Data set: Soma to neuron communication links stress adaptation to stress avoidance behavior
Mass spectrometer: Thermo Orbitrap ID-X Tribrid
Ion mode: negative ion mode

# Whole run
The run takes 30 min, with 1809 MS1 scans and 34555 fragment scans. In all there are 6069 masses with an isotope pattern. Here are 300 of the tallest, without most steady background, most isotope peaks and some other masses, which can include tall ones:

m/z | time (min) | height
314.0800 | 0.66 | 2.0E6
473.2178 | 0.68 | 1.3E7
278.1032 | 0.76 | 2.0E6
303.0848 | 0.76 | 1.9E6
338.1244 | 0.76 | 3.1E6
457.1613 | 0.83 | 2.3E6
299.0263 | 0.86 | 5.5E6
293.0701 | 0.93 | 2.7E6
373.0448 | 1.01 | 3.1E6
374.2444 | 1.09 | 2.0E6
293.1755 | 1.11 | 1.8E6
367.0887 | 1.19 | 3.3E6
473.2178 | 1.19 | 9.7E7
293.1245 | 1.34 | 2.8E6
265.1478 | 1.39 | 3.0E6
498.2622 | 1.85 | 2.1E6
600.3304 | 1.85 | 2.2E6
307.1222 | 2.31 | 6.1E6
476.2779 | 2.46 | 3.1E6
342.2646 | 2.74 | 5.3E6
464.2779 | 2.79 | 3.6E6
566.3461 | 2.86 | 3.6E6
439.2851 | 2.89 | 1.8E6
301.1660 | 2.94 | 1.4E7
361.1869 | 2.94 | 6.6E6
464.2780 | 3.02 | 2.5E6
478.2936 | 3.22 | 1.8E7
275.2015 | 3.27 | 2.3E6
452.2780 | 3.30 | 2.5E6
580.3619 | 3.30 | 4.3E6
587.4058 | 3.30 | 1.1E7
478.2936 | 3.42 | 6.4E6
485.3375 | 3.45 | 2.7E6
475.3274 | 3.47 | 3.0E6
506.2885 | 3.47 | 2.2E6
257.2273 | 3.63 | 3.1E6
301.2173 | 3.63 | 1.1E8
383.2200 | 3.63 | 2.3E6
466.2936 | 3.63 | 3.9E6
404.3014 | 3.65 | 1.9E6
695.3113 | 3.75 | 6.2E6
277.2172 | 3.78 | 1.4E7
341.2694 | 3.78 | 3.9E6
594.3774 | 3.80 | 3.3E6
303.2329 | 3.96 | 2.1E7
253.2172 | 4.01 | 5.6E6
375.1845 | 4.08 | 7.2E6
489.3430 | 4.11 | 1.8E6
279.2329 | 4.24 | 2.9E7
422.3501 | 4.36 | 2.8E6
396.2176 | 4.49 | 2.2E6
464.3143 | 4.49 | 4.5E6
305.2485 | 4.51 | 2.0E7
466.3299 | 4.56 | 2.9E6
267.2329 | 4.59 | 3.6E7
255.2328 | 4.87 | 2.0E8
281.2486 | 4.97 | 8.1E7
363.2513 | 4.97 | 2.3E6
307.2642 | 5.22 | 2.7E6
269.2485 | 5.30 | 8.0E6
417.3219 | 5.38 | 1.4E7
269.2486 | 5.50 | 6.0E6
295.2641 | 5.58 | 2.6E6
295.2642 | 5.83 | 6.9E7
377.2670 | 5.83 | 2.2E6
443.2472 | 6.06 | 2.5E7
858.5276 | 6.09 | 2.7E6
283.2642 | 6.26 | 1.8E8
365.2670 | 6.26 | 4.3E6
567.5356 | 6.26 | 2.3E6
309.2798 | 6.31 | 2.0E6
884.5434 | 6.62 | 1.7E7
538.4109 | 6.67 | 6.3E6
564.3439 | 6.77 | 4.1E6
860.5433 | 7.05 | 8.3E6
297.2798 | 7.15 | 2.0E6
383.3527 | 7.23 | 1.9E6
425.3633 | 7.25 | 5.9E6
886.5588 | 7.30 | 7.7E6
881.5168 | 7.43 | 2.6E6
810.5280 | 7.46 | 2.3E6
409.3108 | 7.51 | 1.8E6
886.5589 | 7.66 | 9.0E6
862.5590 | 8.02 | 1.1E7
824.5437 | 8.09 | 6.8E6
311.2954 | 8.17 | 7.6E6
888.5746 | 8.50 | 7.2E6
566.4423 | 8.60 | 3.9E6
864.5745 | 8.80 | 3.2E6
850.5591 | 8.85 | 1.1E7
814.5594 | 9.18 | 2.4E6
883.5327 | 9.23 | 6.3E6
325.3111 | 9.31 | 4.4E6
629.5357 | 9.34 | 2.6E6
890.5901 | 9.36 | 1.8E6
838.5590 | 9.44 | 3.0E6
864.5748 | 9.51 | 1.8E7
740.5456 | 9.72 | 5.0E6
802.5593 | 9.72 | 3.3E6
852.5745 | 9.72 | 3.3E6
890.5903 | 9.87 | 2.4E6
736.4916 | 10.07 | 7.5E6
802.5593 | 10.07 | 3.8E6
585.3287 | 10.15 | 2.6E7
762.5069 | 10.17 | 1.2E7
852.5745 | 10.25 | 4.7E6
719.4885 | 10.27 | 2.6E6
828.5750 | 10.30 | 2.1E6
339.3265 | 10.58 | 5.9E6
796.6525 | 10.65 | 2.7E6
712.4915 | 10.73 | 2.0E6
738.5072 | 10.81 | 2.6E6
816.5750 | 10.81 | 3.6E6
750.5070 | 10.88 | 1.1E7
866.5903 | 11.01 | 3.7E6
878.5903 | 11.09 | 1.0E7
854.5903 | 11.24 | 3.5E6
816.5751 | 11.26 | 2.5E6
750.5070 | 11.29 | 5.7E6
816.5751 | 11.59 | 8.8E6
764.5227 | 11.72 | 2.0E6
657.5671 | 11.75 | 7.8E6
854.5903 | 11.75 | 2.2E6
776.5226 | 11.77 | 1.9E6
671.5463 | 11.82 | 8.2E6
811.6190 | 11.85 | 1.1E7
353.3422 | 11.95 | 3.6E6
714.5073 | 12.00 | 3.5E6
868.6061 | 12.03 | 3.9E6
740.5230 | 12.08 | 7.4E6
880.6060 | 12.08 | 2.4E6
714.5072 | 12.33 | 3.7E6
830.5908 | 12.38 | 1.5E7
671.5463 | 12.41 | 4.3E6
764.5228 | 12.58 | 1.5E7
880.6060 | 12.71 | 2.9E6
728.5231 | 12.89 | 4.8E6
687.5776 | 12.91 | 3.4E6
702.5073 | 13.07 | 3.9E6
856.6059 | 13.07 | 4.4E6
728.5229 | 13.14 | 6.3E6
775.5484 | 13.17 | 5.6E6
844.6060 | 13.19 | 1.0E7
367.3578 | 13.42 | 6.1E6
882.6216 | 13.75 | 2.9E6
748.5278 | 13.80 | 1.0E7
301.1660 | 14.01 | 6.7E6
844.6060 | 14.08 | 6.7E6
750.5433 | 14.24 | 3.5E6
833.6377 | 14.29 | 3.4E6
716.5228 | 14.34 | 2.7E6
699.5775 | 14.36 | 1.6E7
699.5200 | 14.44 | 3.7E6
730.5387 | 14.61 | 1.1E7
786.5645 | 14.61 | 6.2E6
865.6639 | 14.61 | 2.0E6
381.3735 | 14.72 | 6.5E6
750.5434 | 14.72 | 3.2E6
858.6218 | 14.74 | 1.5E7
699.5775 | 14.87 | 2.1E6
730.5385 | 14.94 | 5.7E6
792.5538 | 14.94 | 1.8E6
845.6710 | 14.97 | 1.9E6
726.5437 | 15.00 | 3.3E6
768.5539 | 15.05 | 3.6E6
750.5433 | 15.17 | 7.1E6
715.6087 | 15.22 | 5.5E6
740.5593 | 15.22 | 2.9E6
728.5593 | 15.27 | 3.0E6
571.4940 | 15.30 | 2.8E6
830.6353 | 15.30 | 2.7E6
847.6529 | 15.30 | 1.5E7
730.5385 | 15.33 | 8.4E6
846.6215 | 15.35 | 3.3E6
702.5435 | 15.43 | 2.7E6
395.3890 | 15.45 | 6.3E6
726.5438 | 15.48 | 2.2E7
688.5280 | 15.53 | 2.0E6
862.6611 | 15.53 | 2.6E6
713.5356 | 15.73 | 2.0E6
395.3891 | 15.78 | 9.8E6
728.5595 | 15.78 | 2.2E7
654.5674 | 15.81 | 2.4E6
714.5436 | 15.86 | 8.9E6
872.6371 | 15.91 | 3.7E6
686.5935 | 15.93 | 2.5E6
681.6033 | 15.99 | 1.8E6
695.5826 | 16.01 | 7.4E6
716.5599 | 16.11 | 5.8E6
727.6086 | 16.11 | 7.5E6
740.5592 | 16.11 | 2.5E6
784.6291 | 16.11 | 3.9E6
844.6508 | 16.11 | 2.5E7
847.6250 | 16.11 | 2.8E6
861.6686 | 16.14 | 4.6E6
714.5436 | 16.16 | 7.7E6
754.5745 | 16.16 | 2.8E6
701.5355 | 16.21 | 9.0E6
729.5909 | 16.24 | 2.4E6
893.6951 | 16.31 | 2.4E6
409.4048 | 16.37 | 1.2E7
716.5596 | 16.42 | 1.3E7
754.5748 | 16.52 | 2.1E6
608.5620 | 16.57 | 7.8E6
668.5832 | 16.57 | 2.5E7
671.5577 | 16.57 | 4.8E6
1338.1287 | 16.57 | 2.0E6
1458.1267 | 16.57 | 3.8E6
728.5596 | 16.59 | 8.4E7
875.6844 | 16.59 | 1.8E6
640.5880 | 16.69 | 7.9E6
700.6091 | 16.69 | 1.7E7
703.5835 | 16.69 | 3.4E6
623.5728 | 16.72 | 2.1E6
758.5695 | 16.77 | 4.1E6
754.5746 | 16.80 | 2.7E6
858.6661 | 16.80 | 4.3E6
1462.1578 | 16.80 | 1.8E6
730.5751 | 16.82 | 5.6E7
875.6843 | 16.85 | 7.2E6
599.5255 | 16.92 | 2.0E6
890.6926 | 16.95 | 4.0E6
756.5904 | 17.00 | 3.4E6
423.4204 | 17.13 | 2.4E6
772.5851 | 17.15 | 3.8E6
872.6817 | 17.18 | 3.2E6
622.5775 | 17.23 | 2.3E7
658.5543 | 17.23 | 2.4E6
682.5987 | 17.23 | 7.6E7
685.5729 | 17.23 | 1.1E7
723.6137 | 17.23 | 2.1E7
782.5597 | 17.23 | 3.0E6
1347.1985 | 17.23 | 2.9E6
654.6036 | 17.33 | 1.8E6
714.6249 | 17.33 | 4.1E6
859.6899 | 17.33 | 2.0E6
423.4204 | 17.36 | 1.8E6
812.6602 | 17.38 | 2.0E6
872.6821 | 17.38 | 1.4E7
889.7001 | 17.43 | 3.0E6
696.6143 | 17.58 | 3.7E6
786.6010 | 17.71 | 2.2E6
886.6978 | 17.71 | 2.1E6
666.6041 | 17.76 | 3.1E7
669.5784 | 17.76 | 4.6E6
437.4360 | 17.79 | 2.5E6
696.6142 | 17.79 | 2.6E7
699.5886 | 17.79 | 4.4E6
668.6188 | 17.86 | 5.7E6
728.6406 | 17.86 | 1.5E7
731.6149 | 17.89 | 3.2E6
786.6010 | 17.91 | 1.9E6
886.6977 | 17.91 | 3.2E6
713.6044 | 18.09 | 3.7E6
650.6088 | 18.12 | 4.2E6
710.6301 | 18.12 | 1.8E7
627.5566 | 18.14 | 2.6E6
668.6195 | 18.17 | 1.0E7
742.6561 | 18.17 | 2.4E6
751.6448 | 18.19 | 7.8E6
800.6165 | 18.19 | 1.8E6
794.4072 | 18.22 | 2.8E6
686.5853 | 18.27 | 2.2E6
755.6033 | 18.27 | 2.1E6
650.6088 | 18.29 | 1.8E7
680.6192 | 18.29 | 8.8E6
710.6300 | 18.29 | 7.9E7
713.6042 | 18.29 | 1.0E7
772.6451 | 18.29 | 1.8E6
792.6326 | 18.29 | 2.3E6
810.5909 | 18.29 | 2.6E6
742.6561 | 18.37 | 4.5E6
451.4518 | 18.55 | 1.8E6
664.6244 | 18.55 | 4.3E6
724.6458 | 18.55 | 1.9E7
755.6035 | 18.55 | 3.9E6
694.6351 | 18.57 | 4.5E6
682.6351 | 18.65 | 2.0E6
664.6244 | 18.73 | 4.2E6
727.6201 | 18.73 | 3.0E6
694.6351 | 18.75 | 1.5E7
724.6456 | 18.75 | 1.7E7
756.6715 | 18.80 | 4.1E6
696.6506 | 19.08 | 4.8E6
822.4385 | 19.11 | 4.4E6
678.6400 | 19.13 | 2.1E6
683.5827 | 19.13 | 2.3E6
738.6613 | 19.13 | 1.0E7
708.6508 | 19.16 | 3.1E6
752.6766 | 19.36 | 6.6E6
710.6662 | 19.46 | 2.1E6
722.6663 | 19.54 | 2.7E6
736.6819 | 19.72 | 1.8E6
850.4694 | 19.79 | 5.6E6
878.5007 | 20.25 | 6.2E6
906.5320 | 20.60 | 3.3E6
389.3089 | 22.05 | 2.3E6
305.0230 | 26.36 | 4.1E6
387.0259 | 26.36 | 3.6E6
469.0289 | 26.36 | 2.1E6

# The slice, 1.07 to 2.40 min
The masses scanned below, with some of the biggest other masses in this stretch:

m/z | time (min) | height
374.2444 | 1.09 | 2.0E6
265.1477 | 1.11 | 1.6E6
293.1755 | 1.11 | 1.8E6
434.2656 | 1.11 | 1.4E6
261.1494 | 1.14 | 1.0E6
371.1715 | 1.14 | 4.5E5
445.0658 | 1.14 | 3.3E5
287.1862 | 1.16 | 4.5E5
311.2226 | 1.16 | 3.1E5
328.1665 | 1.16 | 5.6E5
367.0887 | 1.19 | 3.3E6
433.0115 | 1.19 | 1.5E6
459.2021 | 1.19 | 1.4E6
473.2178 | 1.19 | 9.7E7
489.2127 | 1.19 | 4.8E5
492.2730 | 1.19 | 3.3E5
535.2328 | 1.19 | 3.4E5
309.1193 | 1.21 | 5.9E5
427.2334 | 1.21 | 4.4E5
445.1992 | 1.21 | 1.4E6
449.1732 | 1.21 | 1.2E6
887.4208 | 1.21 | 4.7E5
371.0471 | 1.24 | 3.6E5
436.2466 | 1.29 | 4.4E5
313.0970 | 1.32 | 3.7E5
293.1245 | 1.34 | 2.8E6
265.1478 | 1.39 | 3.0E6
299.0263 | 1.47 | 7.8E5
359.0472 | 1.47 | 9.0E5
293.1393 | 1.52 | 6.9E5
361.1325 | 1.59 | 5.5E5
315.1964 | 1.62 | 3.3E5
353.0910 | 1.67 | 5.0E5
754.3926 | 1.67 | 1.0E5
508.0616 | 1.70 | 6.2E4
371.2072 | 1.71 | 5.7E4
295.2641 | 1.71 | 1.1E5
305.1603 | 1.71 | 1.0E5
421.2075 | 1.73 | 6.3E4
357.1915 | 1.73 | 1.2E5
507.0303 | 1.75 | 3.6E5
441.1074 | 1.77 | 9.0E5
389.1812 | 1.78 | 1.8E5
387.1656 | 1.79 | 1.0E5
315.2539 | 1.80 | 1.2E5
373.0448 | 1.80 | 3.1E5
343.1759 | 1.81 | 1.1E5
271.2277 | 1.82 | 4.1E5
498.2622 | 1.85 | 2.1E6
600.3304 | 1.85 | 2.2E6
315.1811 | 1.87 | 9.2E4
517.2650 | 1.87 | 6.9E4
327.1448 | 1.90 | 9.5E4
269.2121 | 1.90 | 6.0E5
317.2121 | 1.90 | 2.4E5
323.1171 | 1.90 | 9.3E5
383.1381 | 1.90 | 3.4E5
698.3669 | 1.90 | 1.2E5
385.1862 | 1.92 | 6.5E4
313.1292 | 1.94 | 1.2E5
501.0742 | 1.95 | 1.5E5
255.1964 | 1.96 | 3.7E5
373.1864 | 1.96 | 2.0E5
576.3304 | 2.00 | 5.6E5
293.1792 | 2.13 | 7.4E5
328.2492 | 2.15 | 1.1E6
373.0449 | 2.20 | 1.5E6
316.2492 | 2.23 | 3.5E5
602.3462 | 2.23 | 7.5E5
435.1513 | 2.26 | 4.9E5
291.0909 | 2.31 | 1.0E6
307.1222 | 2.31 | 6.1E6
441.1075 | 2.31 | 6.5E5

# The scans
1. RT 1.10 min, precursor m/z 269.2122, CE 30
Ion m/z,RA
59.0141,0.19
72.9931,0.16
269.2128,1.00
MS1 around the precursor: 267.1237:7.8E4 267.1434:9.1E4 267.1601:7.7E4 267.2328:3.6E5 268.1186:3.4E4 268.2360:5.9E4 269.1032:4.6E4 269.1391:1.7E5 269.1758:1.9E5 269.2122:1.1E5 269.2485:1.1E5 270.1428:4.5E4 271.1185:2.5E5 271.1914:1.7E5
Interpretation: Composition C16H29O3-; not identified further. A better scan would help confirm this. (p = 0.96) The spectrum may be mixed.
Peak formulas, by exact mass: 59.0141 = C2H3O2- | 72.9931 = C2HO3- | 269.2128 = precursor

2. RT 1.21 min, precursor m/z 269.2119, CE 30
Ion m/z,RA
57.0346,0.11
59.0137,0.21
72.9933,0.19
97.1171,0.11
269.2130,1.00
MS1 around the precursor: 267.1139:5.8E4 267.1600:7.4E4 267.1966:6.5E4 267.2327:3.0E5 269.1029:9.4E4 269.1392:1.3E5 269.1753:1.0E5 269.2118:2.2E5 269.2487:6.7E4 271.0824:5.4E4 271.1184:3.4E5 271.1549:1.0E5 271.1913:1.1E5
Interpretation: Composition C16H29O3-; not identified further. (p = 0.98).
Peak formulas, by exact mass: 57.0346 = C3H5O- | 59.0137 = C2H3O2- | 72.9933 = C2HO3- | 269.2130 = precursor

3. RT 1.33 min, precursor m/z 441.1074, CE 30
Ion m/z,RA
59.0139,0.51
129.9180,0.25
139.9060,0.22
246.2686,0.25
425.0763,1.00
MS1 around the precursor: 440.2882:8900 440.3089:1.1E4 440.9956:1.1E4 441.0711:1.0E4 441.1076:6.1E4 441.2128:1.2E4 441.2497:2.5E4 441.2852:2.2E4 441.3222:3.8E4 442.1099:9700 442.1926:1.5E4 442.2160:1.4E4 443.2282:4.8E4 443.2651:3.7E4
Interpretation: Ranked ion formulas (unconfirmed): C16H25O12S- 0.08. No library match. The spectrum may be mixed.

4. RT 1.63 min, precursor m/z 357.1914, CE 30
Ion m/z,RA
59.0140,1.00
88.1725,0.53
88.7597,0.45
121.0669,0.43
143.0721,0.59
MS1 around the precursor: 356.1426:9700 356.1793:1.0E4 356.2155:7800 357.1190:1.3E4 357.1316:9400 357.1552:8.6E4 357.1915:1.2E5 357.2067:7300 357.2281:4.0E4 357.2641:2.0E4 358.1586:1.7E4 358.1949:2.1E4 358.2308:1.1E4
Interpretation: Composition C18H29O7-; not identified further. (p = 0.95) The spectrum may be mixed.
Peak formulas, by exact mass: 59.0140 = C2H3O2- | 143.0721 = C7H11O3-

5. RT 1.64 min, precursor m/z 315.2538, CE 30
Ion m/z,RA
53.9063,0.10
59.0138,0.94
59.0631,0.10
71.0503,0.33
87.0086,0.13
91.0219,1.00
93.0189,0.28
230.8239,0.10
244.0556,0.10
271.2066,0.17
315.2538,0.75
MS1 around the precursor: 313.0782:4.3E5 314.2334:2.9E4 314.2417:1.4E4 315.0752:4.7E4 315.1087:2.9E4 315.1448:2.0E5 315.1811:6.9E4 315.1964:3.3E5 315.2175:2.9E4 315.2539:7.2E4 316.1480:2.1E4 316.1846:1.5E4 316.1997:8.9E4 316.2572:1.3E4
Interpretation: Ion formula probably C18H35O4-. (p = 0.81) The spectrum may be mixed.
Peak formulas, by exact mass: 59.0138 = C2H3O2- | 71.0503 = C4H7O- | 87.0086 = C3H3O3- | 93.0189 = C2H5O4- | 315.2538 = precursor

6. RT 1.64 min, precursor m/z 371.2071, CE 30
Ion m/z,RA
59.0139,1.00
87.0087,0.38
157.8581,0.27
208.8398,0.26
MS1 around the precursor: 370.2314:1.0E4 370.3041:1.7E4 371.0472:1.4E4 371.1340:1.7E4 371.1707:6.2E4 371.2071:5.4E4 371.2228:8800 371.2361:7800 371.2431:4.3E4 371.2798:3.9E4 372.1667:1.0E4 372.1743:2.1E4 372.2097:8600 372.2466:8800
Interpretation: Composition C19H31O7-; not identified further. (p = 0.96).
Peak formulas, by exact mass: 59.0139 = C2H3O2- | 87.0087 = C3H3O3-

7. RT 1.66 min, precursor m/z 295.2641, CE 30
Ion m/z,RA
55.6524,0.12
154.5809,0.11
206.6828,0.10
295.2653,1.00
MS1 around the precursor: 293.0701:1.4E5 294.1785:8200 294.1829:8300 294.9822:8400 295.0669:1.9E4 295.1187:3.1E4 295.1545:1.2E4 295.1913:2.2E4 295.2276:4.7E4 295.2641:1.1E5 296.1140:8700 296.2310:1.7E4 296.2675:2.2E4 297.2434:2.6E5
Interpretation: Ion formula probably C19H35O2-. A better scan would help confirm this. The spectrum may be mixed.

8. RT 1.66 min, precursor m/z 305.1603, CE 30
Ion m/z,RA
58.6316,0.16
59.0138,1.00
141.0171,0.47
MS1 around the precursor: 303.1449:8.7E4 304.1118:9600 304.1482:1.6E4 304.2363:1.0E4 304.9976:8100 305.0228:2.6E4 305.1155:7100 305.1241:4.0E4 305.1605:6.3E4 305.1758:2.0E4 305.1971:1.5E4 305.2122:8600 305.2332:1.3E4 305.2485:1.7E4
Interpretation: Ion formula probably C14H25O7-. A better scan would help confirm this. (p = 0.83) The spectrum may be mixed.
Peak formulas, by exact mass: 59.0138 = C2H3O2-

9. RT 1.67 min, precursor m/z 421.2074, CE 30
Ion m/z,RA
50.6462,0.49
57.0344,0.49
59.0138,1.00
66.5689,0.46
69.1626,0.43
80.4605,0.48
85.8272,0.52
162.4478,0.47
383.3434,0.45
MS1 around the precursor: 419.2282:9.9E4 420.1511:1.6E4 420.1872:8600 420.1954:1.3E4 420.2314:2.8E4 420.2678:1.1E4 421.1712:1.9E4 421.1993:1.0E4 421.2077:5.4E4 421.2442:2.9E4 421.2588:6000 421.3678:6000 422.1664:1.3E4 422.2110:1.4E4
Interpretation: Ion formula probably C19H33O10-. Some main peaks are unassigned, so the spectrum may be mixed. The spectrum may be mixed.

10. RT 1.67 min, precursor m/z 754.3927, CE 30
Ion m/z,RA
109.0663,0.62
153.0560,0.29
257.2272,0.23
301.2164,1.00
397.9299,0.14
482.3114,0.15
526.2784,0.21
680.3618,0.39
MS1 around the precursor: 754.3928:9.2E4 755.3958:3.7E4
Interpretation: No formula scored well. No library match.

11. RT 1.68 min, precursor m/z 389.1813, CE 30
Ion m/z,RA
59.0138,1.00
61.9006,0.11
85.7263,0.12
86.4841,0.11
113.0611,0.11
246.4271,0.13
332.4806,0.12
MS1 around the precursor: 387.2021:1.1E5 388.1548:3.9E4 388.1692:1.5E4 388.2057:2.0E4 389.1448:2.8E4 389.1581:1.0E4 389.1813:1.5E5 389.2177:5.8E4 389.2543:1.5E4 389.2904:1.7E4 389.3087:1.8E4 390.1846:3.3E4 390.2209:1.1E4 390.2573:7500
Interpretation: Composition C18H29O9-; not identified further. (p = 0.93).
Peak formulas, by exact mass: 59.0138 = C2H3O2- | 113.0611 = C6H9O2-

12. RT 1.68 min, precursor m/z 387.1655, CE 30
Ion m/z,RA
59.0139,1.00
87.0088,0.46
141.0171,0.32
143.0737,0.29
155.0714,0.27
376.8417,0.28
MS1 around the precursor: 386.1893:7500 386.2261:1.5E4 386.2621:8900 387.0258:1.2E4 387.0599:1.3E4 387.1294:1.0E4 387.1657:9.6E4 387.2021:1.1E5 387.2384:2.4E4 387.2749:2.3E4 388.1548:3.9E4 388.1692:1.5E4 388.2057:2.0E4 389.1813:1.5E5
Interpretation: Ion formula probably C18H27O9-. (p = 0.57) The spectrum may be mixed.
Peak formulas, by exact mass: 59.0139 = C2H3O2- | 87.0088 = C3H3O3- | 155.0714 = C8H11O3-

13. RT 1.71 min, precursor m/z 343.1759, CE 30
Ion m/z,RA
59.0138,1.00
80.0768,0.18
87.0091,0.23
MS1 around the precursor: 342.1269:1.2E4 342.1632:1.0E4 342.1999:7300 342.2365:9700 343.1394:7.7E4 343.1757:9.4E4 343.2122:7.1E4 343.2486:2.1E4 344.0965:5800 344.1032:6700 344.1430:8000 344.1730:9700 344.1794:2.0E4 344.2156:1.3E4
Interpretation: Composition C17H27O7-; not identified further. (p = 0.96).
Peak formulas, by exact mass: 59.0138 = C2H3O2- | 87.0091 = C3H3O3-

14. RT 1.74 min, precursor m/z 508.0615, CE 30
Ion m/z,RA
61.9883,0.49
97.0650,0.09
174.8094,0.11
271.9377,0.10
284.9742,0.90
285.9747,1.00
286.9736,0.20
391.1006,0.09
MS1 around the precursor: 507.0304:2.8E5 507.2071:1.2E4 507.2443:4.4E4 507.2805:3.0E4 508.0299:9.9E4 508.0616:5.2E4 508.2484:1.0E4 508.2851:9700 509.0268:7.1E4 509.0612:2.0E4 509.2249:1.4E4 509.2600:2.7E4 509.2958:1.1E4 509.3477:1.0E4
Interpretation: Reads as inorganic or metal-containing ion. (p = 0.80) The spectrum may be mixed.

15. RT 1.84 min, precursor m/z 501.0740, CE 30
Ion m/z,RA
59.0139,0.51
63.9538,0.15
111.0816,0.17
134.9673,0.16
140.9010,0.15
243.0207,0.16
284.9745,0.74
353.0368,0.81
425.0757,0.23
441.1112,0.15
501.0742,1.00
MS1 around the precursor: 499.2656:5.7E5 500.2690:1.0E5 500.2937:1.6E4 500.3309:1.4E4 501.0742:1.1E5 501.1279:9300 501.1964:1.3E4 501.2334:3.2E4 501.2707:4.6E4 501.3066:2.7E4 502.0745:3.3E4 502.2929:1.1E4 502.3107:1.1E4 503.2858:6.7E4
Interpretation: Reads as metal adduct ion. (p = 0.55) The spectrum may be mixed.

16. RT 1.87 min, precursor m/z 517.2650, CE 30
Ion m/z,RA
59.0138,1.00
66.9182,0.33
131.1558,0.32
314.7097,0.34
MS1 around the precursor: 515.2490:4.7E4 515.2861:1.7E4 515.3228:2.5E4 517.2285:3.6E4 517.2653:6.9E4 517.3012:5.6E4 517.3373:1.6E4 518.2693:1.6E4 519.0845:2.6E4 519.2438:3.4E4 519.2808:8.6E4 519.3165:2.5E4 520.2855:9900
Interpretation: Ion formula probably C25H41O11-. This ion alone may not settle the call. (p = 0.62) The spectrum may be mixed.
Peak formulas, by exact mass: 59.0138 = C2H3O2-

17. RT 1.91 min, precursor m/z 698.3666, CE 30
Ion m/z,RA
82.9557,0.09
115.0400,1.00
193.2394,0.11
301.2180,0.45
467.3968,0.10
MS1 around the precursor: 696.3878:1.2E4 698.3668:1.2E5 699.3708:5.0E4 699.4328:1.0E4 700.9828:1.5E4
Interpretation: Ranked ion formulas (unconfirmed): C35H57NO11P- 0.78. Top candidate: [M-H]- of C35H58NO11P. Under C35H57NO11P-: fragment formulas: 301.2180 C20H29O2-, 115.0400 C5H7O3-. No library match.

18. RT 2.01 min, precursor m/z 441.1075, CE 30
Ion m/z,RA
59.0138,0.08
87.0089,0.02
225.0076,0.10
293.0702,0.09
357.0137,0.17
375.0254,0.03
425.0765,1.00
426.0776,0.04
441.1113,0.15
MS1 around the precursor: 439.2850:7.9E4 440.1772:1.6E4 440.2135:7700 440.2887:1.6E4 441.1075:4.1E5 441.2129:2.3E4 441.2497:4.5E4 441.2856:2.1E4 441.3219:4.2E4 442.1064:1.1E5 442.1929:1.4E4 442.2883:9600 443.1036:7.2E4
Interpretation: Ranked ion formulas (unconfirmed): C17H21N4O8S- 0.37. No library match.

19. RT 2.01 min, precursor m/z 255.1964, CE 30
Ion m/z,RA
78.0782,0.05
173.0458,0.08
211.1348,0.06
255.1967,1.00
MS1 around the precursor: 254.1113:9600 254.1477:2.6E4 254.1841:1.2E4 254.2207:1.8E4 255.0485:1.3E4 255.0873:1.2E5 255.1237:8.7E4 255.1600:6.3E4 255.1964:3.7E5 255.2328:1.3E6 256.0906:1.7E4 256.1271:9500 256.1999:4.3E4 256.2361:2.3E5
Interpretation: Ion formula probably C15H27O3-. A better scan would help confirm this. The spectrum may be mixed.

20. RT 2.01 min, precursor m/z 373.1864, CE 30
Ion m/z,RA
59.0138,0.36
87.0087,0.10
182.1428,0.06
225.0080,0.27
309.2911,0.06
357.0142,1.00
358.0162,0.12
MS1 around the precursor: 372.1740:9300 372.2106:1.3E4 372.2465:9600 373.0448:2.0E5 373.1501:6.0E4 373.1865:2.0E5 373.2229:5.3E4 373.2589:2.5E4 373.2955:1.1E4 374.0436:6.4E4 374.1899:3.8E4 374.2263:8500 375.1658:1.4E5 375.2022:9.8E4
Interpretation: Composition C18H29O8-; not identified further. A better scan would help confirm this. Some main peaks are unassigned, so the spectrum may be mixed. The spectrum may be mixed.

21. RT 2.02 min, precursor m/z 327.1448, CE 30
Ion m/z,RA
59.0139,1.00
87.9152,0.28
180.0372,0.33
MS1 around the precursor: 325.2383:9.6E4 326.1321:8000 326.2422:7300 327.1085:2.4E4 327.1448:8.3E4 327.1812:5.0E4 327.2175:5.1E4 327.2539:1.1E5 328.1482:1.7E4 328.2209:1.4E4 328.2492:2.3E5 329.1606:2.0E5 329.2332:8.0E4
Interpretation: Ion formula probably C16H23O7-. A better scan would help confirm this. (p = 0.90) The spectrum may be mixed.
Peak formulas, by exact mass: 59.0139 = C2H3O2-

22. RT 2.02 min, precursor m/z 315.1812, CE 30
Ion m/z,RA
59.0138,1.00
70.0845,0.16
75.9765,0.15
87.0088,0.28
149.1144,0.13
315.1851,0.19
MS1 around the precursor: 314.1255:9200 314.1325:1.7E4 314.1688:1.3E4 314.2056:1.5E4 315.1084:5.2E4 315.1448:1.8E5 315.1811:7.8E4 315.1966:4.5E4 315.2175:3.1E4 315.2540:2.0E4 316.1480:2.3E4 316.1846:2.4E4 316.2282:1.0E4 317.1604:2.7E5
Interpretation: Ion formula probably C16H27O6-. (p = 0.85) The spectrum may be mixed.
Peak formulas, by exact mass: 59.0138 = C2H3O2- | 87.0088 = C3H3O3-

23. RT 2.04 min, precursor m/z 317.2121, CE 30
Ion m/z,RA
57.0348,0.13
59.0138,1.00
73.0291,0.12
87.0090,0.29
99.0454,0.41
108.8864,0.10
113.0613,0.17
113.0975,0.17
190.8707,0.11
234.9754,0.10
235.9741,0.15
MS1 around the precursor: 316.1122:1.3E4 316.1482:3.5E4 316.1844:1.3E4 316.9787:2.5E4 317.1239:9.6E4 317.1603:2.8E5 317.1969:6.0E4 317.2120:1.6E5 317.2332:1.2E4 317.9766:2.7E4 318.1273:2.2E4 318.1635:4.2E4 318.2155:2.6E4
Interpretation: Ion formula probably C20H29O3-. (p = 0.85) The spectrum may be mixed.
Peak formulas, by exact mass: 57.0348 = C3H5O- | 59.0138 = C2H3O2- | 73.0291 = C3H5O2- | 87.0090 = C3H3O3- | 99.0454 = C5H7O2- | 113.0613 = C6H9O2- | 113.0975 = C7H13O-

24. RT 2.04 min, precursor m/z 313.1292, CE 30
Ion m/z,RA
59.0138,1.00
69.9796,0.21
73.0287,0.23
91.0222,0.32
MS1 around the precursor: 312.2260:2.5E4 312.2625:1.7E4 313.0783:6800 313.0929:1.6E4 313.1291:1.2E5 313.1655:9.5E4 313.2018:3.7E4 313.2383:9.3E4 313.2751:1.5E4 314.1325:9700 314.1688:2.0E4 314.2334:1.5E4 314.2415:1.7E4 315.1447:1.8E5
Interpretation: Ion formula probably C15H21O7-. A better scan would help confirm this. (p = 0.83) The spectrum may be mixed.
Peak formulas, by exact mass: 59.0138 = C2H3O2- | 73.0287 = C3H5O2-

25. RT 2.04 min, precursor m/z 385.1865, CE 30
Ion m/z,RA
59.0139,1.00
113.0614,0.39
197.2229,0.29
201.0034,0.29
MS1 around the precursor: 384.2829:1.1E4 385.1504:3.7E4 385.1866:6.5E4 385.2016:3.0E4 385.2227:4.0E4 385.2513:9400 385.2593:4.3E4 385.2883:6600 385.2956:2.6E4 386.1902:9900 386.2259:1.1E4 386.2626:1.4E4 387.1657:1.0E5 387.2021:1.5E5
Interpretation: Ion formula probably C19H29O8-. (p = 0.77) The spectrum may be mixed.
Peak formulas, by exact mass: 59.0139 = C2H3O2- | 113.0614 = C6H9O2- | 201.0034 = C7H5O7-

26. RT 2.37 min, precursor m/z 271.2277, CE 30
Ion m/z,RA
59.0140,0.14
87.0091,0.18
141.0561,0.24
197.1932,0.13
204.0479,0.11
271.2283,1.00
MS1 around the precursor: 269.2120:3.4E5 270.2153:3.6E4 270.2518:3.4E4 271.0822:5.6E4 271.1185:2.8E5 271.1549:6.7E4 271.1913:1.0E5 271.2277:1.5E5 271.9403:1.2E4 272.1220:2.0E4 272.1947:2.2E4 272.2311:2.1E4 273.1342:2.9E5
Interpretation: Ion formula probably C16H31O3-. A better scan would help confirm this. The spectrum may be mixed.

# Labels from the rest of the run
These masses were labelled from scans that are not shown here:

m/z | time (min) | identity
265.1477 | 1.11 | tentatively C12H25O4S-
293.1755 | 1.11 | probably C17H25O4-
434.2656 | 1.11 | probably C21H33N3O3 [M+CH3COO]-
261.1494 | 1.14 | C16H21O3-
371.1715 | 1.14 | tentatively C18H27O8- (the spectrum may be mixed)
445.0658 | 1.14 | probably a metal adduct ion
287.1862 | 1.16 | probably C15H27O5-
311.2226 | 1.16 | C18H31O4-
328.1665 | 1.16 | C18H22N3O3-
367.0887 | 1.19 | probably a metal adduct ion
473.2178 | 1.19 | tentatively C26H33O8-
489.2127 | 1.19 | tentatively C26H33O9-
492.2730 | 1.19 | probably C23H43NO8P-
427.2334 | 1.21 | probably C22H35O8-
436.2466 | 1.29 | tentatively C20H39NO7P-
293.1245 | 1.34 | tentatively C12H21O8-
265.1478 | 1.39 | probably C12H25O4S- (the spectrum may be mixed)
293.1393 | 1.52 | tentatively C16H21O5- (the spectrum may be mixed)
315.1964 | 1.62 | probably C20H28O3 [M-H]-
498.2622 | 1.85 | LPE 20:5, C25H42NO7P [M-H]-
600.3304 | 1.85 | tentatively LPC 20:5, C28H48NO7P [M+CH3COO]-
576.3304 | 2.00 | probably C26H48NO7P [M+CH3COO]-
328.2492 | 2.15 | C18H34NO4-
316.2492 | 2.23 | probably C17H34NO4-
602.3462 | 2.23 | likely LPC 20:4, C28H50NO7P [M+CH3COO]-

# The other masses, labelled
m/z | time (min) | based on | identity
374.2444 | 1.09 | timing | probably [M-H]- of the molecule that gives 434.2656 (C21H33N3O3)
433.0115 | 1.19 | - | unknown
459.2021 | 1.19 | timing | probably [M+HCOO]- of the molecule that gives 473.2178 (tentatively C24H30O6)
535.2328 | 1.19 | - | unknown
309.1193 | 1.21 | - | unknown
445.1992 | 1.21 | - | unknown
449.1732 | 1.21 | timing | probably [M+Cl]- of the molecule that gives 473.2178 (tentatively C24H30O6)
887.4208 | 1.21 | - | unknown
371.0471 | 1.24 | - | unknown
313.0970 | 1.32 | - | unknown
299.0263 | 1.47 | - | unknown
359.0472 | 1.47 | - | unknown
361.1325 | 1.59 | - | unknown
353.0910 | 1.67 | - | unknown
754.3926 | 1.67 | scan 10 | unknown
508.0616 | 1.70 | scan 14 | probably an inorganic or metal-containing ion
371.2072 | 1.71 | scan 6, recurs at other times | C19H31O7- (perhaps background, or a peak's tail)
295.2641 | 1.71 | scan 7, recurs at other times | tentatively C19H35O2- (the spectrum may be mixed) (perhaps background, or a peak's tail)
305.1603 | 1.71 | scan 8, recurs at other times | tentatively C14H25O7- (the spectrum may be mixed) (perhaps background, or a peak's tail)
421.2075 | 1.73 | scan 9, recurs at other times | tentatively C19H33O10- (the spectrum may be mixed) (perhaps background, or a peak's tail)
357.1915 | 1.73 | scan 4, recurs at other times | C18H29O7- (the spectrum may be mixed) (perhaps background, or a peak's tail)
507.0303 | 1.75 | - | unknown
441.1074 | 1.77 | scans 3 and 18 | unknown
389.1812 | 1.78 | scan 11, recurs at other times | C18H29O9- (perhaps background, or a peak's tail)
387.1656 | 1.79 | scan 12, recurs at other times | tentatively C18H27O9- (the spectrum may be mixed) (perhaps background, or a peak's tail)
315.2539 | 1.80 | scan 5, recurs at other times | tentatively C18H35O4- (the spectrum may be mixed) (perhaps background, or a peak's tail)
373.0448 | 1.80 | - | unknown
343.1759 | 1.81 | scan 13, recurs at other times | C17H27O7- (perhaps background, or a peak's tail)
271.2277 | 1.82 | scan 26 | tentatively C16H31O3- (the spectrum may be mixed)
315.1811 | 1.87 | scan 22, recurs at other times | tentatively C16H27O6- (the spectrum may be mixed) (perhaps background, or a peak's tail)
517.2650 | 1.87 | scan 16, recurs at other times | tentatively C25H41O11- (the spectrum may be mixed) (perhaps background, or a peak's tail)
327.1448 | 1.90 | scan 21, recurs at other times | tentatively C16H23O7- (the spectrum may be mixed) (perhaps background, or a peak's tail)
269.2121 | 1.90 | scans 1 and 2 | probably C16H29O3- (the spectrum may be mixed)
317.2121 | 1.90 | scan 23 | tentatively C20H29O3- (the spectrum may be mixed)
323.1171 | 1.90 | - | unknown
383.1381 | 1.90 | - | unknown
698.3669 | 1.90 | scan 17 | unknown
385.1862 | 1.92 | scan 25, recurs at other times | tentatively C19H29O8- (the spectrum may be mixed) (perhaps background, or a peak's tail)
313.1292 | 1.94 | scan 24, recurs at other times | tentatively C15H21O7- (the spectrum may be mixed) (perhaps background, or a peak's tail)
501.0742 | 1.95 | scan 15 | probably a metal adduct ion
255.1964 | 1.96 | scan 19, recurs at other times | tentatively C15H27O3- (the spectrum may be mixed) (perhaps background, or a peak's tail)
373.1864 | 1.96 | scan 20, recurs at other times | probably C18H29O8- (the spectrum may be mixed) (perhaps background, or a peak's tail)
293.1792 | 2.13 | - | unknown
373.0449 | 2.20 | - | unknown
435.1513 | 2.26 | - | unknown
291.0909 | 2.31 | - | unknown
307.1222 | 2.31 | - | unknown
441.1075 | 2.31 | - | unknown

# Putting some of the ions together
- At 1.11 min, 2 masses probably come from one molecule, C21H33N3O3: 434.2656 [M+CH3COO]- and 374.2444 [M-H]-.
- At 1.19 min, 3 masses probably come from one molecule, C24H30O6: 473.2178 [M+CH3COO]-, 459.2021 [M+HCOO]- and 449.1732 [M+Cl]-.